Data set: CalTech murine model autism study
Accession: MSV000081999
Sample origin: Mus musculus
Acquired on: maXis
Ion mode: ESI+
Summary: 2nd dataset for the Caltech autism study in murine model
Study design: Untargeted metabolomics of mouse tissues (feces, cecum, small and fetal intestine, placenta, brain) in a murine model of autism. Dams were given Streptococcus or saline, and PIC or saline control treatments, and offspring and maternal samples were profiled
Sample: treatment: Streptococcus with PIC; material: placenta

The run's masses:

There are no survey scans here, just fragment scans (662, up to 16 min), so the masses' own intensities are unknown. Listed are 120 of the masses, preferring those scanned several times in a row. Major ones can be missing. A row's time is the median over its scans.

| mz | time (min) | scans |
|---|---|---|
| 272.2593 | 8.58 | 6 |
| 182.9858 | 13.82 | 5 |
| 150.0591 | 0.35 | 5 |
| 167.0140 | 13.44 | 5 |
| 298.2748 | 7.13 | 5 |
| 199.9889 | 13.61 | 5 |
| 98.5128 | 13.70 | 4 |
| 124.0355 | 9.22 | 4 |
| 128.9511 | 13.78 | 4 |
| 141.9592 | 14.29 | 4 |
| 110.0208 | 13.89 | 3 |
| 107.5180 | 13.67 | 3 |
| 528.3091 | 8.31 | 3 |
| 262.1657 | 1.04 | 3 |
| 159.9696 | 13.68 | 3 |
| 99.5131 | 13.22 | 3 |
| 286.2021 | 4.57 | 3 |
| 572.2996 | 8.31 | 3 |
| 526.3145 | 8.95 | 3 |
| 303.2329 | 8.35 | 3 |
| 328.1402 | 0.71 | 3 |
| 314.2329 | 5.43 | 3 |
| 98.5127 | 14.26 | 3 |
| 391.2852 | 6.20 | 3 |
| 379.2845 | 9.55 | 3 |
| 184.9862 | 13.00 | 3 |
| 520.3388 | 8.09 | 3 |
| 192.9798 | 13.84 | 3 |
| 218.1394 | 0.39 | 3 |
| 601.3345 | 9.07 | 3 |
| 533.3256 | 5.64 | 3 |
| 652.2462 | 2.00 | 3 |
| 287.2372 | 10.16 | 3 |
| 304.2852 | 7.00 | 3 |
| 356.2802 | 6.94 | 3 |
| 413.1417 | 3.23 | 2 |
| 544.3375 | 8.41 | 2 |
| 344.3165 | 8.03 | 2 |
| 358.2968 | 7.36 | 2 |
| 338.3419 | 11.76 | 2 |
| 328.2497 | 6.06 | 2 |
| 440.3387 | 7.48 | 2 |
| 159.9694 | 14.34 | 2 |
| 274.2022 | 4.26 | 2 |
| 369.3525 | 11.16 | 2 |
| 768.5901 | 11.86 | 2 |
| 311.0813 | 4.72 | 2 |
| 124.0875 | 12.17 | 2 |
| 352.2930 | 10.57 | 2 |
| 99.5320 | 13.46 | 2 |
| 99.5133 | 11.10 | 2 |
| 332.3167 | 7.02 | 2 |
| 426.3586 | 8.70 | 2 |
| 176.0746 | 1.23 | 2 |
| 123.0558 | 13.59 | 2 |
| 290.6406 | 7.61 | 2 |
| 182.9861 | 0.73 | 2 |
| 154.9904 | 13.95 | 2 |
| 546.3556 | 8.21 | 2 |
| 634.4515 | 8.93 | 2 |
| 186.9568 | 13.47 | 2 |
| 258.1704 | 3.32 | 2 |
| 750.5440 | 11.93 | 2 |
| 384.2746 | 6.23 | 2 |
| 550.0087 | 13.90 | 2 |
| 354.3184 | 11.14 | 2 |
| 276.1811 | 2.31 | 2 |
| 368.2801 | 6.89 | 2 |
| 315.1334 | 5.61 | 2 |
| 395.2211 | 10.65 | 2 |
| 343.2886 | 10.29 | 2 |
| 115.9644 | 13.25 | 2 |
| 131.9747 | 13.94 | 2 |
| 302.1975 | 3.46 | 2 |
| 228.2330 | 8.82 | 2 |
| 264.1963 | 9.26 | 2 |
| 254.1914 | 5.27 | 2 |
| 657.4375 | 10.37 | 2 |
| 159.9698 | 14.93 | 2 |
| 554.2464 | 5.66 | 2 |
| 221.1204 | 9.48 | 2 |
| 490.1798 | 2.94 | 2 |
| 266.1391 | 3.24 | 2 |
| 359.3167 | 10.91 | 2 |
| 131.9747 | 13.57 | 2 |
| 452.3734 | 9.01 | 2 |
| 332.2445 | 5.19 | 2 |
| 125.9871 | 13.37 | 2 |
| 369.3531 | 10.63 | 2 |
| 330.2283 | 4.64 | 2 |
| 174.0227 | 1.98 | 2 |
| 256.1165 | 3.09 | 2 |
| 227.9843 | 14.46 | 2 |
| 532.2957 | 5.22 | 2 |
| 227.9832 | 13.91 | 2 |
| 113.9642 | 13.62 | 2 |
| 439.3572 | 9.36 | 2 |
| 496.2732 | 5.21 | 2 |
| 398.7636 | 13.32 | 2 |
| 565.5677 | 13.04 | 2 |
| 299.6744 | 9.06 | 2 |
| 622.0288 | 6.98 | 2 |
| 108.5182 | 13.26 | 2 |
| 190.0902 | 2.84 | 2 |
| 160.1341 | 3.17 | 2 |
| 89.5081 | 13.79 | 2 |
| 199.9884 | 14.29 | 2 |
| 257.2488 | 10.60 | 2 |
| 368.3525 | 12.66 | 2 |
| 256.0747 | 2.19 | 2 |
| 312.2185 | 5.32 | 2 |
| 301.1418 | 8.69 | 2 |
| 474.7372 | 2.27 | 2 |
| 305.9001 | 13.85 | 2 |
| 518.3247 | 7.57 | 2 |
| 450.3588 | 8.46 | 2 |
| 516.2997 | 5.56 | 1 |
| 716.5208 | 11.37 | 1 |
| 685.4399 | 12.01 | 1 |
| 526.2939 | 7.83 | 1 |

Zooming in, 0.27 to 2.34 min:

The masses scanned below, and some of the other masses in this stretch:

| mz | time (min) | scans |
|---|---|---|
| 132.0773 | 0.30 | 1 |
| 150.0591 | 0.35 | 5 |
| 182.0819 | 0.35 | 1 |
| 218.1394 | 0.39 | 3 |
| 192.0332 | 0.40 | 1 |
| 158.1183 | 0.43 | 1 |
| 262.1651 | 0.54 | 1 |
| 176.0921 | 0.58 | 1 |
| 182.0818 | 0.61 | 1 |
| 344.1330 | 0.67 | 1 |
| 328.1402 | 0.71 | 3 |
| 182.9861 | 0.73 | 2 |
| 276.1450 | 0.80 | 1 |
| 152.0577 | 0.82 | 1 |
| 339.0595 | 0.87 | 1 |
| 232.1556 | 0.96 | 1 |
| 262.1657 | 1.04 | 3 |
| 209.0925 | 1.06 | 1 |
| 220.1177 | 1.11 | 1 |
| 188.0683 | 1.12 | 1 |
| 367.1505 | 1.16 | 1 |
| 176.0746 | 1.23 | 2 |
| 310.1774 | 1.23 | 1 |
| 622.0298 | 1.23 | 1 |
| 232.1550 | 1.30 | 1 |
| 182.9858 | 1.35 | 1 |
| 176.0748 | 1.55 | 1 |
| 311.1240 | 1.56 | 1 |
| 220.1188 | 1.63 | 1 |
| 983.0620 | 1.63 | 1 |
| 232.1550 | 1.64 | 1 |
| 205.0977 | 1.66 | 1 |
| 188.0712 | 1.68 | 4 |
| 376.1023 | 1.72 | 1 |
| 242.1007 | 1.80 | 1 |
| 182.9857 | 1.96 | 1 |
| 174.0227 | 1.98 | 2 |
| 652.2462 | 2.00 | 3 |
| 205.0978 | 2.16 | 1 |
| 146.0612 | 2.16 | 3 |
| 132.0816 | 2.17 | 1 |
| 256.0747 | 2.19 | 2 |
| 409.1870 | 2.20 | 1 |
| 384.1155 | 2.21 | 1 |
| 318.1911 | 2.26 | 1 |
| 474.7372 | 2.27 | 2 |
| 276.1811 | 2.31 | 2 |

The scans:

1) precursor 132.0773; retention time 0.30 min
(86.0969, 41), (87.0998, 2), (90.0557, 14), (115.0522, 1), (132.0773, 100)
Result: Composition C4H10N3O2+; not identified further.

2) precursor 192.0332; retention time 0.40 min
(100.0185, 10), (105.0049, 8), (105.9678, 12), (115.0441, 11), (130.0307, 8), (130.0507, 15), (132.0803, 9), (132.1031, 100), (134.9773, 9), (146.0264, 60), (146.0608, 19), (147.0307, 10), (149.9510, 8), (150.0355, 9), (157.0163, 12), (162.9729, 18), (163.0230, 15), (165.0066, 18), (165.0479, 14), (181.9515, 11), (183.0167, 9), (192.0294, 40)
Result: Composition C6H10NO4S+; not identified further. A better scan would help confirm this. Much of the strong signal is not assigned to this ion.

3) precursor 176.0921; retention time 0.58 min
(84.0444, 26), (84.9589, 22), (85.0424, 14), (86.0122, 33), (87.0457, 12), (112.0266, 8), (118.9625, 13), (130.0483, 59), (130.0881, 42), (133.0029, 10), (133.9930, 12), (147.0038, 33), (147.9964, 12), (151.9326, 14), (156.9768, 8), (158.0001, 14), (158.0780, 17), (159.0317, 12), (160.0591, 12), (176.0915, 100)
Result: Likely formula C7H13NO4 ([M+H]+, ion C7H14NO4+).

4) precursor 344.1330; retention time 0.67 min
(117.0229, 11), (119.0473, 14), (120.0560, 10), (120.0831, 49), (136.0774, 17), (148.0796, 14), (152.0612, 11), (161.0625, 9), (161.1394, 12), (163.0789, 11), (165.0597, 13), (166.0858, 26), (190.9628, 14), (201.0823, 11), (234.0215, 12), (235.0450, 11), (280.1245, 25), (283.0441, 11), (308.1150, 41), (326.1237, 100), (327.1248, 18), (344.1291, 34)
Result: Mass differences fit H2O to 326.1237. Low-mass fragments fit 161.1394 C6H17N4O+, 120.0560 C6H6N3+.

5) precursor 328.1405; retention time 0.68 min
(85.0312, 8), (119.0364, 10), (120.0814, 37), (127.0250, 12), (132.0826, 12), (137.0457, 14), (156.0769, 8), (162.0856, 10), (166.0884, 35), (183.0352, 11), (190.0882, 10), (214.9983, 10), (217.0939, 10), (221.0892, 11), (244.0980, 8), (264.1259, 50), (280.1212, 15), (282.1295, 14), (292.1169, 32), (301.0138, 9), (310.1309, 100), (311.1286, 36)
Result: Tentative composition C15H22NO7+.

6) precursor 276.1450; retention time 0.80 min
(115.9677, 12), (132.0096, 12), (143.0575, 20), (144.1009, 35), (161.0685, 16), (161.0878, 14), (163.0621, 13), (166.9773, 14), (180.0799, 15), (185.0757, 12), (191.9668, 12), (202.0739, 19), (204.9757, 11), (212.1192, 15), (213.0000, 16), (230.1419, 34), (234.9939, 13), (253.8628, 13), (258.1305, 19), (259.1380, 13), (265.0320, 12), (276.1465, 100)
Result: Tentative composition C12H22NO6+. This spectrum alone may not be enough to confirm it.

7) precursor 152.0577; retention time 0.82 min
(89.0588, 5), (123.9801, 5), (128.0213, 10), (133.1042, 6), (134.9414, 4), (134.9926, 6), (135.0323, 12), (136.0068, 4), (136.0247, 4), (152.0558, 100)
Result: Composition C5H6N5O+; not identified further. A better scan would help confirm this.

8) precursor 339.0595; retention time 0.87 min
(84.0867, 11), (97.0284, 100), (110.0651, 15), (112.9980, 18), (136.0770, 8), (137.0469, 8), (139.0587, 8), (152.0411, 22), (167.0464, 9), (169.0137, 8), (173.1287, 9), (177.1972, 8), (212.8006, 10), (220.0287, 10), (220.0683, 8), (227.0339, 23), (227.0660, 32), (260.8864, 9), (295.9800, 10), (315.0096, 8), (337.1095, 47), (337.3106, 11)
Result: Tentative composition C10H16N2O9P+. (p = 0.58).
Ranked candidates for C10H15N2O9P [M+H]+:
- Cc1cn(C2OC(COP(=O)(O)O)C(O)C2O)c(=O)nc1O: 15%
- O=c1ccn(C2OC(COCP(=O)(O)O)C(O)C2O)c(=O)[nH]1: 12%
- COP(=O)(O)OCC1OC(n2ccc(=O)[nH]c2=O)C(O)C1O: 11%
- Cc1cc(=O)[nH]c(=O)n1C1OC(COP(=O)(O)O)C(O)C1O: 7%
- not listed: 55%
Peak assignments:
- 97.0284 C5H5O2+
- 112.9980 C3HN2O3+
- 136.0770 C8H10NO+
- 169.0137 C7H5O5+
- 227.0339 C9H10NO4P+•
- 227.0660 C9H11N2O5+

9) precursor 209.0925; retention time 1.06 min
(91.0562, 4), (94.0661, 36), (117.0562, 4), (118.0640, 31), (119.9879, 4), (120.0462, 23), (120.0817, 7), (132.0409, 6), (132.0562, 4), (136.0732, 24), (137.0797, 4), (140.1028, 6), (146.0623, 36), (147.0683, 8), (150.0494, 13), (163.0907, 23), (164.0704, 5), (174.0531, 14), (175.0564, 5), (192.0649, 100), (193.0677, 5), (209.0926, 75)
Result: Composition C10H13N2O3+; not identified further. A better scan would help confirm this.

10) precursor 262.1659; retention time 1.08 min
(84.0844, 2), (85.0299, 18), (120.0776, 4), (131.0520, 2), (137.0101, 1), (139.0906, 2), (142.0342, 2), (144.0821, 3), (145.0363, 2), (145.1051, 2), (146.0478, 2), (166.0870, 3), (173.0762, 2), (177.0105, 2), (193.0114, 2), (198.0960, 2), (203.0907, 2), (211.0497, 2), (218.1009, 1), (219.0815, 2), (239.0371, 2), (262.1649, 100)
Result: Composition C12H24NO5+; not identified further. A better scan would help confirm this.

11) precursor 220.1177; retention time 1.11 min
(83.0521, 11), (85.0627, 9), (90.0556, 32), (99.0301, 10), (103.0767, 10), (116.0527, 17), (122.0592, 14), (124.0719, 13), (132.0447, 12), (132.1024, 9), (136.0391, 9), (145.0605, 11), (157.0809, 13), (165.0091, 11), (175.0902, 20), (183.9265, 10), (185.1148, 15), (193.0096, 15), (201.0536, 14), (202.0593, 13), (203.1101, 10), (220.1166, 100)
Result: Low-mass fragments fit 145.0605 C5H9N2O3+, 132.1024 C6H14NO2+, 90.0556 C3H8NO2+.

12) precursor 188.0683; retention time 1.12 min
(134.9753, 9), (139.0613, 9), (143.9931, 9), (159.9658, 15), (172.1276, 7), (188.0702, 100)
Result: Composition C9H11NNaO2+; not identified further. This ion alone may not settle the call.

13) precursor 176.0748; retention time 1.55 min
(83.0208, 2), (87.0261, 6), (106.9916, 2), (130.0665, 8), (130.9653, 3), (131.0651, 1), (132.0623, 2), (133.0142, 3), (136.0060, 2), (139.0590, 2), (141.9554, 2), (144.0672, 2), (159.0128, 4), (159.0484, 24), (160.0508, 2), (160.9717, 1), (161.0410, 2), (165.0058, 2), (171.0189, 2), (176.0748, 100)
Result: Tentative composition C7H14NO2S+. (p = 0.85).
Peak assignments:
- 87.0261 C4H7S+ loss of C3H7NO2
- 159.0484 C7H11O2S+ loss of NH3
- 176.0748 C7H14NO2S+ (precursor)

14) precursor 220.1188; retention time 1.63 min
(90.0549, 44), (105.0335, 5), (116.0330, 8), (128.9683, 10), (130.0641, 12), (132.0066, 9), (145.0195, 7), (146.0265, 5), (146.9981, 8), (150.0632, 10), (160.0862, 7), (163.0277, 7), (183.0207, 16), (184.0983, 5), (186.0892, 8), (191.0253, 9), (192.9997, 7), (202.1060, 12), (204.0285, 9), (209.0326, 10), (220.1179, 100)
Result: Tentatively pantothenic acid, CC(C)(CO)C(O)C(=O)NCCC(=O)O or a related isomer (C9H17NO5, [M+H]+).

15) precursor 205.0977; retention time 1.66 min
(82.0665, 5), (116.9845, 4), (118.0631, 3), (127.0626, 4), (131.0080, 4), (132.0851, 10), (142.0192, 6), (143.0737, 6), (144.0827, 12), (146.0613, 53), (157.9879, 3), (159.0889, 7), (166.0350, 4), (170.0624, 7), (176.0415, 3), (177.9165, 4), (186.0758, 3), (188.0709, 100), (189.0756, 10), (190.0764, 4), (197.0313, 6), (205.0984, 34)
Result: C11H12N2O2, seen as [M+H]+. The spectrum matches Tryptophan, NC(Cc1c[nH]c2ccccc12)C(=O)O (MSI level 2). Alternative with the same formula: O=C(O)CNCc1c[nH]c2ccccc12.
Peak assignments:
- 146.0613 C9H8NO+ loss of C2H5NO
- 188.0709 C11H10NO2+ loss of NH3
- 205.0984 C11H13N2O2+ (precursor)

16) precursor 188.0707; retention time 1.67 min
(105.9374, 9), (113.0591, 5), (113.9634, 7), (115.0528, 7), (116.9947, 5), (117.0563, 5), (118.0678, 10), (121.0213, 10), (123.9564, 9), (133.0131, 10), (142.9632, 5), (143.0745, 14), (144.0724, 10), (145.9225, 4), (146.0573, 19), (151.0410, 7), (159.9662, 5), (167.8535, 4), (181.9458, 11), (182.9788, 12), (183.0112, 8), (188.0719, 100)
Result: Appears at about the same time as scan 15, and together they fit one molecule, C11H12N2O2, as [M+H]+ there and [M+H-NH3]+ here. The ion is then C11H10NO2+.

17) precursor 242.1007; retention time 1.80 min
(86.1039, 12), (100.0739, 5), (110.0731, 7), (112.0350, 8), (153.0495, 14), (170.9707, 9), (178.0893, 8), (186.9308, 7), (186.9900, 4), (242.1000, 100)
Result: Tentative composition C9H17NNaO5+.

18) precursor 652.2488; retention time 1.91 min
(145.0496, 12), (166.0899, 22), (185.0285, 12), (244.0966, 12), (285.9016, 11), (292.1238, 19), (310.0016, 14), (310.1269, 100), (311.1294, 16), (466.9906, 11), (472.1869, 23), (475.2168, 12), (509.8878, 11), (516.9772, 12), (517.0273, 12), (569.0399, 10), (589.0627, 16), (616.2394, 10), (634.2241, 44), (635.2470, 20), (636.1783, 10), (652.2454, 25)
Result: Tentative composition C27H42NO17+. A better scan would help confirm this.

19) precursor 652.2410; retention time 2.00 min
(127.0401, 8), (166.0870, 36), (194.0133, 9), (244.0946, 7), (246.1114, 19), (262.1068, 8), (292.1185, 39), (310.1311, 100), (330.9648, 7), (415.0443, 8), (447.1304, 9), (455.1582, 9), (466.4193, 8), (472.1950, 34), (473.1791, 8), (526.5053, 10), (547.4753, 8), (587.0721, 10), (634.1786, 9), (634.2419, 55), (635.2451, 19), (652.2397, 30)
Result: Low-mass fragments fit 127.0401 C6H7O3+.

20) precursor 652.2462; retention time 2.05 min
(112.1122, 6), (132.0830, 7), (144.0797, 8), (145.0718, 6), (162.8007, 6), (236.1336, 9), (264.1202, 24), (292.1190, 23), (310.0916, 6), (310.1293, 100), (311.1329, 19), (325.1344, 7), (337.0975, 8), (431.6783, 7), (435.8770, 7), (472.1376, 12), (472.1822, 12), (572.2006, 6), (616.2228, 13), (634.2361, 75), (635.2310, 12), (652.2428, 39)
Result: Tentative composition C27H42NO17+. (p = 0.80).
Peak assignments:
- 112.1122 C7H14N+
- 292.1190 C15H18NO5+
- 310.0916 C14H16NO7+
- 310.1293 C15H20NO6+
- 337.0975 C9H21O13+
- 472.1376 C24H24O10+•
- 472.1822 C21H30NO11+
- 572.2006 C25H34NO14+
- 616.2228 C27H38NO15+ loss of 2 H2O
- 634.2361 C27H40NO16+ loss of H2O
- 652.2428 C27H42NO17+ (precursor)

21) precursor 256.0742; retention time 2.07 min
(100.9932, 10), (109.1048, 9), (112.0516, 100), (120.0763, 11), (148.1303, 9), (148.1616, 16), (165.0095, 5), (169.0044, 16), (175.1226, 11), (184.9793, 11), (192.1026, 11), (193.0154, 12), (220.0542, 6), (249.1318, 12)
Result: Candidate ion formulas, none certain: C11H15NO4P+, score 0.11.

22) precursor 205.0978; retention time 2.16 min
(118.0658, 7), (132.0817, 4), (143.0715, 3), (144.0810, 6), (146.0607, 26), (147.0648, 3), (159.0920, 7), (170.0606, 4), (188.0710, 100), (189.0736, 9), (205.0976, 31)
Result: C11H12N2O2, seen as [M+H]+. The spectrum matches Tryptophan, NC(Cc1c[nH]c2ccccc12)C(=O)O (MSI level 2). The isomer O=C(O)CNCc1c[nH]c2ccccc12 fits about as well. (Organoheterocyclic compounds > Indoles and derivatives).
Peak assignments:
- 118.0658 C8H8N+ loss of C3H5NO2
- 132.0817 C9H10N+ loss of C2H3NO2
- 144.0810 C10H10N+ loss of CH3NO2
- 146.0607 C9H8NO+ loss of C2H5NO
- 159.0920 C10H11N2+ loss of CH2O2
- 170.0606 C11H8NO+ loss of H2O + NH3
- 188.0710 C11H10NO2+ loss of NH3
- 205.0976 C11H13N2O2+ (precursor)

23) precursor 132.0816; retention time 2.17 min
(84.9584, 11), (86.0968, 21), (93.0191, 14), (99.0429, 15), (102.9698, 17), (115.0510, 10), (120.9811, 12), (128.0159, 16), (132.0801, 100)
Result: Tentative composition C9H10N+. A better scan would help confirm this.

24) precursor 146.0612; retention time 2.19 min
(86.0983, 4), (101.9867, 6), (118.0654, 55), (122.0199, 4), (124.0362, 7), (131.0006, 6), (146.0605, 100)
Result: Tentative composition C9H8NO+. A better scan would help confirm this. (p = 0.89).
Peak assignments:
- 118.0654 C8H8N+ loss of CO
- 146.0605 C9H8NO+ (precursor)

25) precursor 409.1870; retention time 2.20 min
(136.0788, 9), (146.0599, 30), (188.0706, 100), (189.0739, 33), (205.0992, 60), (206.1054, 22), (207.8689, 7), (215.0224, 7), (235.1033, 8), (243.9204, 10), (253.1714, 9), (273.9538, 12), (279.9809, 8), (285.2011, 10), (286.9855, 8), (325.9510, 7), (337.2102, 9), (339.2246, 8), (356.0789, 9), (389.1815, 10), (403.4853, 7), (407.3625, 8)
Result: Comes out with scan 22, and the two masses fit one molecule, C11H12N2O2, as [M+H]+ there and [2M+H]+ here. Tentatively Tryptophan, NC(Cc1c[nH]c2ccccc12)C(=O)O (C11H12N2O2, [2M+H]+). This ion alone may not settle the call. (p = 0.64).
Peak assignments:
- 146.0599 C9H8NO+
- 188.0706 C11H10NO2+
- 253.1714 C17H21N2+

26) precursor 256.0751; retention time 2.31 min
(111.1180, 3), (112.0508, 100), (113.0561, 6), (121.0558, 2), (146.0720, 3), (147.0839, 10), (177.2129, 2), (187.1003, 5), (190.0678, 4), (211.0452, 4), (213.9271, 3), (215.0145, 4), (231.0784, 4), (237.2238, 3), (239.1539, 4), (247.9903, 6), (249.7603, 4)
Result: Low-mass fragments fit 112.0508 C4H6N3O+. Candidate ion formulas, none certain: C10H14N3O3S+, score 0.27.

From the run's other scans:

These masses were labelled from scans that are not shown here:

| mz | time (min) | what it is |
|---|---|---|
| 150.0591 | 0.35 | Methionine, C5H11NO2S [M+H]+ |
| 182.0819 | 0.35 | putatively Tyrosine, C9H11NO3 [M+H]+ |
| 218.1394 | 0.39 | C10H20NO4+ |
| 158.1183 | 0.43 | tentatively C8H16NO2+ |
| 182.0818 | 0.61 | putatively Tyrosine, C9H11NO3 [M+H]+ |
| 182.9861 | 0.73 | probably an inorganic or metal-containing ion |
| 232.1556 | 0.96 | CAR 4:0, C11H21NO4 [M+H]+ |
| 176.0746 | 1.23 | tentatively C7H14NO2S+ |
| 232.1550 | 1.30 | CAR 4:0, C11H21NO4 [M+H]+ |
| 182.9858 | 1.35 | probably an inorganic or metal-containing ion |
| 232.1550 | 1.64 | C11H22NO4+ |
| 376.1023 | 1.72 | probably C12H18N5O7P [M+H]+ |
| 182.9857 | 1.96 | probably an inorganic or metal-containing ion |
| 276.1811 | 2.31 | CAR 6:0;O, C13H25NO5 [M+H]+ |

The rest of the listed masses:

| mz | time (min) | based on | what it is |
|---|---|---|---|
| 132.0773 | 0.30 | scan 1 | probably C4H10N3O2+ |
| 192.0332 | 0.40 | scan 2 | probably C6H10NO4S+ (the spectrum may be mixed) |
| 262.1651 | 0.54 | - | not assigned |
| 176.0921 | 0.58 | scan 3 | probably C7H13NO4 [M+H]+ |
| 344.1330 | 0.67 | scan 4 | not assigned |
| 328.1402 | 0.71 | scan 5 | tentatively C15H22NO7+ |
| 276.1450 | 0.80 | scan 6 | tentatively C12H22NO6+ |
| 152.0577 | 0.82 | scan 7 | probably C5H6N5O+ |
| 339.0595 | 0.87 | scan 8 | tentatively C10H16N2O9P+ |
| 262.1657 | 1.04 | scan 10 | probably C12H24NO5+ |
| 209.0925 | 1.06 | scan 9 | probably C10H13N2O3+ |
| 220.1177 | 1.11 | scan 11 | not assigned |
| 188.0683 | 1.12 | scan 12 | probably C9H11NNaO2+ |
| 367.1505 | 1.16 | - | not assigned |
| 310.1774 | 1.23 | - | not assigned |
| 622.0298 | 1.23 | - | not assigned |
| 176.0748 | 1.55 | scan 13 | tentatively C7H14NO2S+ |
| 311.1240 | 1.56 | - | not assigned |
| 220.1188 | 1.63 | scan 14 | tentatively pantothenic acid or an isomer, C9H17NO5 [M+H]+ |
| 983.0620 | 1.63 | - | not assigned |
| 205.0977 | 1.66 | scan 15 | putatively Tryptophan or an isomer, C11H12N2O2 [M+H]+ |
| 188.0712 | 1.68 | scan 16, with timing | probably [M+H-NH3]+ of the molecule that gives 205.0977 (putatively Tryptophan or an isomer) |
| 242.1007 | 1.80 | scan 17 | tentatively C9H17NNaO5+ |
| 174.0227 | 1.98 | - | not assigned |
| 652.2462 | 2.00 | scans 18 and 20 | tentatively C27H42NO17+ |
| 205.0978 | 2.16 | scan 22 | putatively Tryptophan or an isomer, C11H12N2O2 [M+H]+ |
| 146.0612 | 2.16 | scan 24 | tentatively C9H8NO+ |
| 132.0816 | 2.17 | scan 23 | tentatively C9H10N+ |
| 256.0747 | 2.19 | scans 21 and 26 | not assigned |
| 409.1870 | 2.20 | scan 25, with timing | probably [2M+H]+ of the molecule that gives 205.0978 (putatively Tryptophan or an isomer) |
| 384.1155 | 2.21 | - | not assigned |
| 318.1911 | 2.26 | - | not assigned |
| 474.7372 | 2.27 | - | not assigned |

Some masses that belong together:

- At 1.66 min, 2 masses probably come from one molecule, putatively Tryptophan or an isomer (C11H12N2O2): 205.0977 [M+H]+ and 188.0712 [M+H-NH3]+.
- At 2.16 min, 2 masses probably come from one molecule, putatively Tryptophan or an isomer (C11H12N2O2): 205.0978 [M+H]+ and 409.1870 [2M+H]+.